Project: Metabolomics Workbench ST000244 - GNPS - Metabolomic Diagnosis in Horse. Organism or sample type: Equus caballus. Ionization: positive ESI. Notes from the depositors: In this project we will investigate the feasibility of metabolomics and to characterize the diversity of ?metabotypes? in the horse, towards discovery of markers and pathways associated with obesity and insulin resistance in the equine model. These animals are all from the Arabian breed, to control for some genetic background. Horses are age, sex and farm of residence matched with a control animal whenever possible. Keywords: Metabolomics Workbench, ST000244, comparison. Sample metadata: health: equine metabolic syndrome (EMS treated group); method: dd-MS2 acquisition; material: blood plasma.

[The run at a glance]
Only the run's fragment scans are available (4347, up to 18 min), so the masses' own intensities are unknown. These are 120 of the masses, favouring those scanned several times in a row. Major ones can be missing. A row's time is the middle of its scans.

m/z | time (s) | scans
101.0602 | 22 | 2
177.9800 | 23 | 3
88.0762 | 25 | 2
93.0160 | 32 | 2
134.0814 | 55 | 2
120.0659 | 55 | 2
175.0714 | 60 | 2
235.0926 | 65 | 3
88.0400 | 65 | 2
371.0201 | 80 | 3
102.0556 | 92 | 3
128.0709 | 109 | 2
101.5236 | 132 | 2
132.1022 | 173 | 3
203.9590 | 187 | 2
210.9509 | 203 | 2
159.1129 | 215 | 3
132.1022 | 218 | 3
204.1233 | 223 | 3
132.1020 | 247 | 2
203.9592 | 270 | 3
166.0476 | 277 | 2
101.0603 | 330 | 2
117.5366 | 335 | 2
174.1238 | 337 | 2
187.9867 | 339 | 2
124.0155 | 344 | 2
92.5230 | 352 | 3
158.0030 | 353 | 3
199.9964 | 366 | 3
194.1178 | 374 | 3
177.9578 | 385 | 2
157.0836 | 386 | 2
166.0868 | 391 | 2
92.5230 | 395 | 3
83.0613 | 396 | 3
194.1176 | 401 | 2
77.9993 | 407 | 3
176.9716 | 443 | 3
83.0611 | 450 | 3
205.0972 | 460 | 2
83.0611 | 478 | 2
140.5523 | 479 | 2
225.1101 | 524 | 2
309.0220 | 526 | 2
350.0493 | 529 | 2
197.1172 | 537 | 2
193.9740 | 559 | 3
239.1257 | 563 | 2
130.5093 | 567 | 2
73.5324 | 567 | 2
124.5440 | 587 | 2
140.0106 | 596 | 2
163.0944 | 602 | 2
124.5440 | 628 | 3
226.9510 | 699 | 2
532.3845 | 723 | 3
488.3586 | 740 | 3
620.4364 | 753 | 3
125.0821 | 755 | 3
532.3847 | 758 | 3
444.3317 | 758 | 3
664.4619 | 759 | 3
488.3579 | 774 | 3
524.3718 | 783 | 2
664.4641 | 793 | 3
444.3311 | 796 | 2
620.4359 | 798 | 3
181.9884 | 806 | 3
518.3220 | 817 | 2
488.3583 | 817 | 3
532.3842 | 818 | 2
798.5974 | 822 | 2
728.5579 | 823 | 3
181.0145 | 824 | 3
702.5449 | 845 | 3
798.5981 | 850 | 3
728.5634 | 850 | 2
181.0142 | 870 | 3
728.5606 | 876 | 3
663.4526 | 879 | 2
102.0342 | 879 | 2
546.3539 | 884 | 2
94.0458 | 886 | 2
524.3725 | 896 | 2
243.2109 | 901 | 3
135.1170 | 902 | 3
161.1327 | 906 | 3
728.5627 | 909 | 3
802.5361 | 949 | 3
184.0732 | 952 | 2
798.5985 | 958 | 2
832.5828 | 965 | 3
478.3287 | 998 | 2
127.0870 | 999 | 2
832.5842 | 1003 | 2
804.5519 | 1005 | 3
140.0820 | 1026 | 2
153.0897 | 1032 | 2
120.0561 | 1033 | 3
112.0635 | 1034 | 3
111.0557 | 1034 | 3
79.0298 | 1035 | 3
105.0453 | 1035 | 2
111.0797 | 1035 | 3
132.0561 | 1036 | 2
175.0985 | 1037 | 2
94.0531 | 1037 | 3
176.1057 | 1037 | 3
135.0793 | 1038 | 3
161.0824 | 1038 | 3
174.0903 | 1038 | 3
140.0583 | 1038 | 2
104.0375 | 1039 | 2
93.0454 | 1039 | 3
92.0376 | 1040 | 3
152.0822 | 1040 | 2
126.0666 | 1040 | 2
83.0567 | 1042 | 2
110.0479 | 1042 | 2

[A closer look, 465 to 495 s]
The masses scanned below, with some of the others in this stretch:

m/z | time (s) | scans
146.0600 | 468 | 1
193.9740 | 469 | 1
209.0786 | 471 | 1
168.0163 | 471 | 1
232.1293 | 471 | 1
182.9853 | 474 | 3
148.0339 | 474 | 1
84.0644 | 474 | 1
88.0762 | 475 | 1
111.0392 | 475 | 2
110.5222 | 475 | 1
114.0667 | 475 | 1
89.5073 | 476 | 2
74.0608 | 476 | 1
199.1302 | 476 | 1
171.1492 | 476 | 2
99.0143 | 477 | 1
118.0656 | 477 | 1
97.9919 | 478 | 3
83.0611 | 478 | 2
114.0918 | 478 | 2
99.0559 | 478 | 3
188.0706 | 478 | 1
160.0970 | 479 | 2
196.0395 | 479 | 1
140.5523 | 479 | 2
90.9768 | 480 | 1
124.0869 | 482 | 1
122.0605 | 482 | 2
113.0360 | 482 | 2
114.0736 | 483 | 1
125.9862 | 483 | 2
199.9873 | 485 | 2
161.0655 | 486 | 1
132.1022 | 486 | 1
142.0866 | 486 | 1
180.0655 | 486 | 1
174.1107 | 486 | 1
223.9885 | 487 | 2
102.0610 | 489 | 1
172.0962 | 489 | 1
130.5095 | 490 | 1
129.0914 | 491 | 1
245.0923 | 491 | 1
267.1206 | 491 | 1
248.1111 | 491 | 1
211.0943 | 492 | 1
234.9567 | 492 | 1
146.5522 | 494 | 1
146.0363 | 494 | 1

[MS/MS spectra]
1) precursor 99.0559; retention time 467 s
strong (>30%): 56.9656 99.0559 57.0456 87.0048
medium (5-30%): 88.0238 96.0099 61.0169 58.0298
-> Best ion formula, uncertain: C4H7N2O+. This spectrum alone may not be enough to confirm it.

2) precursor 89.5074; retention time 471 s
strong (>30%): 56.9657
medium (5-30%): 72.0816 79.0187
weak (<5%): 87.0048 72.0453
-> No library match. No confident formula.

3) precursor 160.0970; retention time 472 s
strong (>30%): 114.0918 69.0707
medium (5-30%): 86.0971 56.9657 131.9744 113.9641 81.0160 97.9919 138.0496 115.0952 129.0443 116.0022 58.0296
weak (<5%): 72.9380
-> C7H14NO3+; most likely C7H13NO3 as [M+H]+. No structure assigned. Likely class: Carboxylic acids and derivatives.
Chance of each structure for C7H13NO3 [M+H]+: 0.32 2-formamido-3-methylpentanoic acid, CCC(C)C(NC=O)C(=O)O; 0.12 2-formamido-4-methylpentanoic acid, CC(C)CC(NC=O)C(=O)O; 0.56 other
Annotated peaks: 114.0918 C6H12NO+ (loss of CH2O2); 86.0971 C5H12N+ (loss of C2H2O3); 69.0707 C5H9+ (loss of C2H5NO3); 58.0296 C2H4NO+

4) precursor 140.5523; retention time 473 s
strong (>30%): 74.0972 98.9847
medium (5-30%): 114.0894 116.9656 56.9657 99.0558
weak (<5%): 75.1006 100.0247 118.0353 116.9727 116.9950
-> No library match. No confident formula.

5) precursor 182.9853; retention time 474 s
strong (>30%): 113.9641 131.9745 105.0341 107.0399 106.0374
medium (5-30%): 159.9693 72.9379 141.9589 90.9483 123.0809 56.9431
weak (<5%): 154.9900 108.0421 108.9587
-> Likely inorganic or metal-containing ion.

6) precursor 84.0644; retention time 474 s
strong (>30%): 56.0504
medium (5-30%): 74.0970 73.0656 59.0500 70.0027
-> C4H7N2+; most likely C4H6N2 as [M+H]+. No structure assigned. What was isolated is the M+1 isotope of that ion.

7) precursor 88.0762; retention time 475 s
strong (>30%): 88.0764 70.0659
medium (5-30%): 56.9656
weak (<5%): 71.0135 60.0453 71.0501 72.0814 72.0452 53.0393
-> C4H10NO+; most likely C4H9NO as [M+H]+. No structure assigned.
Chance of each structure for C4H9NO [M+H]+: 0.43 N-ethylacetamide, CCNC(C)=O; 0.06 3-methylazetidin-2-ol, CC1CNC1O; 0.06 1-methylazetidin-2-ol, CN1CCC1O; 0.04 2-methylazetidin-2-ol, CC1(O)CCN1; 0.41 other
Annotated peaks: 88.0764 C4H10NO+ precursor; 72.0452 C3H6NO+ (loss of CH4); 71.0501 C4H7O+ (loss of NH3); 70.0659 C4H8N+ (loss of H2O); 60.0453 C2H6NO+ (loss of C2H4); 53.0393 C4H5+ (loss of H2O + NH3)

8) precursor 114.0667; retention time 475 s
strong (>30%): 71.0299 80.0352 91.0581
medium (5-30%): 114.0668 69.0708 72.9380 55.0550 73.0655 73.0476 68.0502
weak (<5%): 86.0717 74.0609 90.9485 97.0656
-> Best ion formula, uncertain: C4H8N3O+. Much of the strong signal is not assigned to this ion.

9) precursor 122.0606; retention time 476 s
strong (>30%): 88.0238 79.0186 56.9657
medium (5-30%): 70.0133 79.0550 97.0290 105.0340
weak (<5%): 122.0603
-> Best ion formula, uncertain: C7H8NO+. This spectrum alone may not be enough to confirm it. Much of the strong signal is not assigned to this ion.

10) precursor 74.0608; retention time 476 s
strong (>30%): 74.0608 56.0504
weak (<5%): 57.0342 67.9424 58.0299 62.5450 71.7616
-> C3H8NO+; most likely C3H7NO as [M+H]+. No structure assigned.
Chance of each structure for C3H7NO [M+H]+: 0.24 Aminoacetone, CC(=O)CN; 0.06 Acetone oxime, CC(C)=NO; 0.03 N-Methylacetamide, CNC(C)=O; 0.03 3-Aminopropanal, NCCC=O; 0.64 other
Annotated peaks: 74.0608 C3H8NO+ precursor; 58.0299 C2H4NO+ (loss of CH4); 57.0342 C3H5O+ (loss of NH3); 56.0504 C3H6N+ (loss of H2O)

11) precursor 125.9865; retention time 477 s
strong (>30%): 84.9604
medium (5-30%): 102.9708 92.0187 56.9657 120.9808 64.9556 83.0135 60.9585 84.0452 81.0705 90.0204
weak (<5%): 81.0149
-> Likely inorganic or metal-containing ion.

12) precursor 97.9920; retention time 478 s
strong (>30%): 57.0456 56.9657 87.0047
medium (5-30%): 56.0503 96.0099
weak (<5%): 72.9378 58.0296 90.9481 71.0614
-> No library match. No confident formula.

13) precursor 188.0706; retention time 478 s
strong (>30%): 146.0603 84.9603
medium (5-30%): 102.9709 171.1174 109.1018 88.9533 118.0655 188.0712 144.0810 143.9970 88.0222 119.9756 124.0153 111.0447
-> Composition C11H10NO2+; not identified further. Much of the strong signal is not assigned to this ion.

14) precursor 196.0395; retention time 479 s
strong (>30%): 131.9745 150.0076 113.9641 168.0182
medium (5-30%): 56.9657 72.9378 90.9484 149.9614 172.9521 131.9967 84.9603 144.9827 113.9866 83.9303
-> Likely inorganic or metal-containing ion.

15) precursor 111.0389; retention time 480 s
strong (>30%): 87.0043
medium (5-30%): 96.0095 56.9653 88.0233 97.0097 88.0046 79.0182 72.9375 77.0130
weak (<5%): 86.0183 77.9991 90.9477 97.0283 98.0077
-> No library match. No confident formula.

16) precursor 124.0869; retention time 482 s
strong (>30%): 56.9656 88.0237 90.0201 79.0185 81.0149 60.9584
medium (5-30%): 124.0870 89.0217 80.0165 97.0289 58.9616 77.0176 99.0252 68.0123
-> Composition C6H10N3+; not identified further. Another ion of the same compound would help confirm this. Much of the strong signal is not assigned to this ion.

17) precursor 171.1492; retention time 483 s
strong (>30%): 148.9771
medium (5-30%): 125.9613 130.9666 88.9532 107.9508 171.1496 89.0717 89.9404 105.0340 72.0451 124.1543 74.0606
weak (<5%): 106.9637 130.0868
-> Best ion formula, uncertain: C9H19N2O+. Much of the strong signal is not assigned to this ion.

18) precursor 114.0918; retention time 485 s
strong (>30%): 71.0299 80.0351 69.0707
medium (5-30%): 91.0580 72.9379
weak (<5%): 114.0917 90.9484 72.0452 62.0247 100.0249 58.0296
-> Best ion formula, uncertain: C6H12NO+. Much of the strong signal is not assigned to this ion.

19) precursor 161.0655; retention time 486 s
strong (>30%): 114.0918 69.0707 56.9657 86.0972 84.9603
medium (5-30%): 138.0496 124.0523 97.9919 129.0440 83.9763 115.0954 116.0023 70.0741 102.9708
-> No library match. No confident formula. By mass alone: 69.0707 C5H9+.

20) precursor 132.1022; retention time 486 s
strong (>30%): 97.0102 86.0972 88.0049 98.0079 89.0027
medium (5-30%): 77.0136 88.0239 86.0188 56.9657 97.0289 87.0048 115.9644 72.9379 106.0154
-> Composition C6H14NO2+; not identified further. Much of the strong signal is not assigned to this ion.

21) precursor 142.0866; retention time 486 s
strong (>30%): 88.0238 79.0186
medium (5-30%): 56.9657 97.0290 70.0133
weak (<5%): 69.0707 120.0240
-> Composition C7H12NO2+; not identified further. Another ion of the same compound would help confirm this. Much of the strong signal is not assigned to this ion.

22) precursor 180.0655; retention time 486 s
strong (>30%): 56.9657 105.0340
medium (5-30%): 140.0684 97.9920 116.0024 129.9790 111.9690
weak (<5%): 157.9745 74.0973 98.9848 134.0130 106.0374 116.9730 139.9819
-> Best ion formula, uncertain: C9H10NO3+. Much of the strong signal is not assigned to this ion.

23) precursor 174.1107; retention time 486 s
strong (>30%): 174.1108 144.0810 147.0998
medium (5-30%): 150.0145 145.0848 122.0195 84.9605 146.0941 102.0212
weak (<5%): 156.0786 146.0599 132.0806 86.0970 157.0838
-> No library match. No confident formula. Neutral losses: HCN to 147.0998.

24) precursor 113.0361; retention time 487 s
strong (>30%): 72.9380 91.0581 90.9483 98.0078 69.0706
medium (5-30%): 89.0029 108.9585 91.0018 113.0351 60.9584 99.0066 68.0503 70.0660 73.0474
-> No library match. No confident formula.

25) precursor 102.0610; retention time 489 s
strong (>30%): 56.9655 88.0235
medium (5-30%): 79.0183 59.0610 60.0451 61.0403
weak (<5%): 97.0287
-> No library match. No confident formula.

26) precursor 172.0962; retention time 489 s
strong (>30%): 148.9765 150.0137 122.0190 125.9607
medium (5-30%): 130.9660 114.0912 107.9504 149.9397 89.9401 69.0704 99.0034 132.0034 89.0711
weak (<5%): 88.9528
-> Best ion formula, uncertain: C8H14NO3+. Much of the strong signal is not assigned to this ion.

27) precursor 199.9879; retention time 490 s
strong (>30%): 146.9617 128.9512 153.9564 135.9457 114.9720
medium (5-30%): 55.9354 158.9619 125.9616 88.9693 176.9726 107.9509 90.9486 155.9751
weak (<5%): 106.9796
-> Likely inorganic or metal-containing ion.

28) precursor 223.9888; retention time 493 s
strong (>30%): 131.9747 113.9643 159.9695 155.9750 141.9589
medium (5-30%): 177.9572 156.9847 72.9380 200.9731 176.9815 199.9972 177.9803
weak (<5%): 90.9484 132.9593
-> Likely inorganic or metal-containing ion.

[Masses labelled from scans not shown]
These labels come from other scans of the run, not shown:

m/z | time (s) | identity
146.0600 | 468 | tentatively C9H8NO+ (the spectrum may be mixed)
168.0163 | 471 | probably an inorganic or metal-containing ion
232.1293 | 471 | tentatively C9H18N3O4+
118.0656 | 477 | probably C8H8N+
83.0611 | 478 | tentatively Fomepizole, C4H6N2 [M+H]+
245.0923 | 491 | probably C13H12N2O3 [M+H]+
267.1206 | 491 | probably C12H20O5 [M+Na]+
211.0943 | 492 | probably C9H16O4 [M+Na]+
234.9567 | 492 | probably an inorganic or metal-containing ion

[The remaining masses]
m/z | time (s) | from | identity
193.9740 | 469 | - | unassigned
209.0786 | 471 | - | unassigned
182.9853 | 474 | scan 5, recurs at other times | probably an inorganic or metal-containing ion (perhaps background, or a peak's tail)
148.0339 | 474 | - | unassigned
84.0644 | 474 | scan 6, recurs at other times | perhaps an isotope peak of C4H7N2+ (perhaps background, or a peak's tail)
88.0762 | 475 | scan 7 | probably C4H9NO [M+H]+
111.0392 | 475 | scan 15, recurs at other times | unassigned (perhaps background, or a peak's tail)
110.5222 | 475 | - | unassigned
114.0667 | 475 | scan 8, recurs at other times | tentatively C4H8N3O+ (the spectrum may be mixed) (perhaps background, or a peak's tail)
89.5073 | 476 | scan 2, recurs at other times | unassigned (perhaps background, or a peak's tail)
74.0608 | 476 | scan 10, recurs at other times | probably C3H7NO [M+H]+ (perhaps background, or a peak's tail)
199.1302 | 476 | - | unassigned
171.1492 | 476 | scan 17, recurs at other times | tentatively C9H19N2O+ (the spectrum may be mixed) (perhaps background, or a peak's tail)
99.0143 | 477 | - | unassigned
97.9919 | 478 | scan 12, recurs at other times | unassigned (perhaps background, or a peak's tail)
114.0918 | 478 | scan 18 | tentatively C6H12NO+ (the spectrum may be mixed)
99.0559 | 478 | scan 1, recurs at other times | tentatively C4H7N2O+ (perhaps background, or a peak's tail)
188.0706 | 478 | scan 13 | probably C11H10NO2+ (the spectrum may be mixed)
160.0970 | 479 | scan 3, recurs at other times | probably C7H13NO3 [M+H]+ (perhaps background, or a peak's tail)
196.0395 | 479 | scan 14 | probably an inorganic or metal-containing ion
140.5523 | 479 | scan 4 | unassigned
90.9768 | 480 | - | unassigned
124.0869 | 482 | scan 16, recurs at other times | probably C6H10N3+ (the spectrum may be mixed) (perhaps background, or a peak's tail)
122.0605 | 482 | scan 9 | tentatively C7H8NO+ (the spectrum may be mixed)
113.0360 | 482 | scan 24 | unassigned
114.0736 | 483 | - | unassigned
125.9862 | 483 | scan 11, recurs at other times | probably an inorganic or metal-containing ion (perhaps background, or a peak's tail)
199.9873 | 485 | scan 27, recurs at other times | probably an inorganic or metal-containing ion (perhaps background, or a peak's tail)
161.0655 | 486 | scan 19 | unassigned
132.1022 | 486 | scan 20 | probably C6H14NO2+ (the spectrum may be mixed)
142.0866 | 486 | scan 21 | probably C7H12NO2+ (the spectrum may be mixed)
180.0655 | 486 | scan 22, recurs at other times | tentatively C9H10NO3+ (the spectrum may be mixed) (perhaps background, or a peak's tail)
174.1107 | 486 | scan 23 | unassigned
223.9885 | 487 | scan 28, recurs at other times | probably an inorganic or metal-containing ion (perhaps background, or a peak's tail)
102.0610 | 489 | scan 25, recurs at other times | unassigned (perhaps background, or a peak's tail)
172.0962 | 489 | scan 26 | tentatively C8H14NO3+ (the spectrum may be mixed)
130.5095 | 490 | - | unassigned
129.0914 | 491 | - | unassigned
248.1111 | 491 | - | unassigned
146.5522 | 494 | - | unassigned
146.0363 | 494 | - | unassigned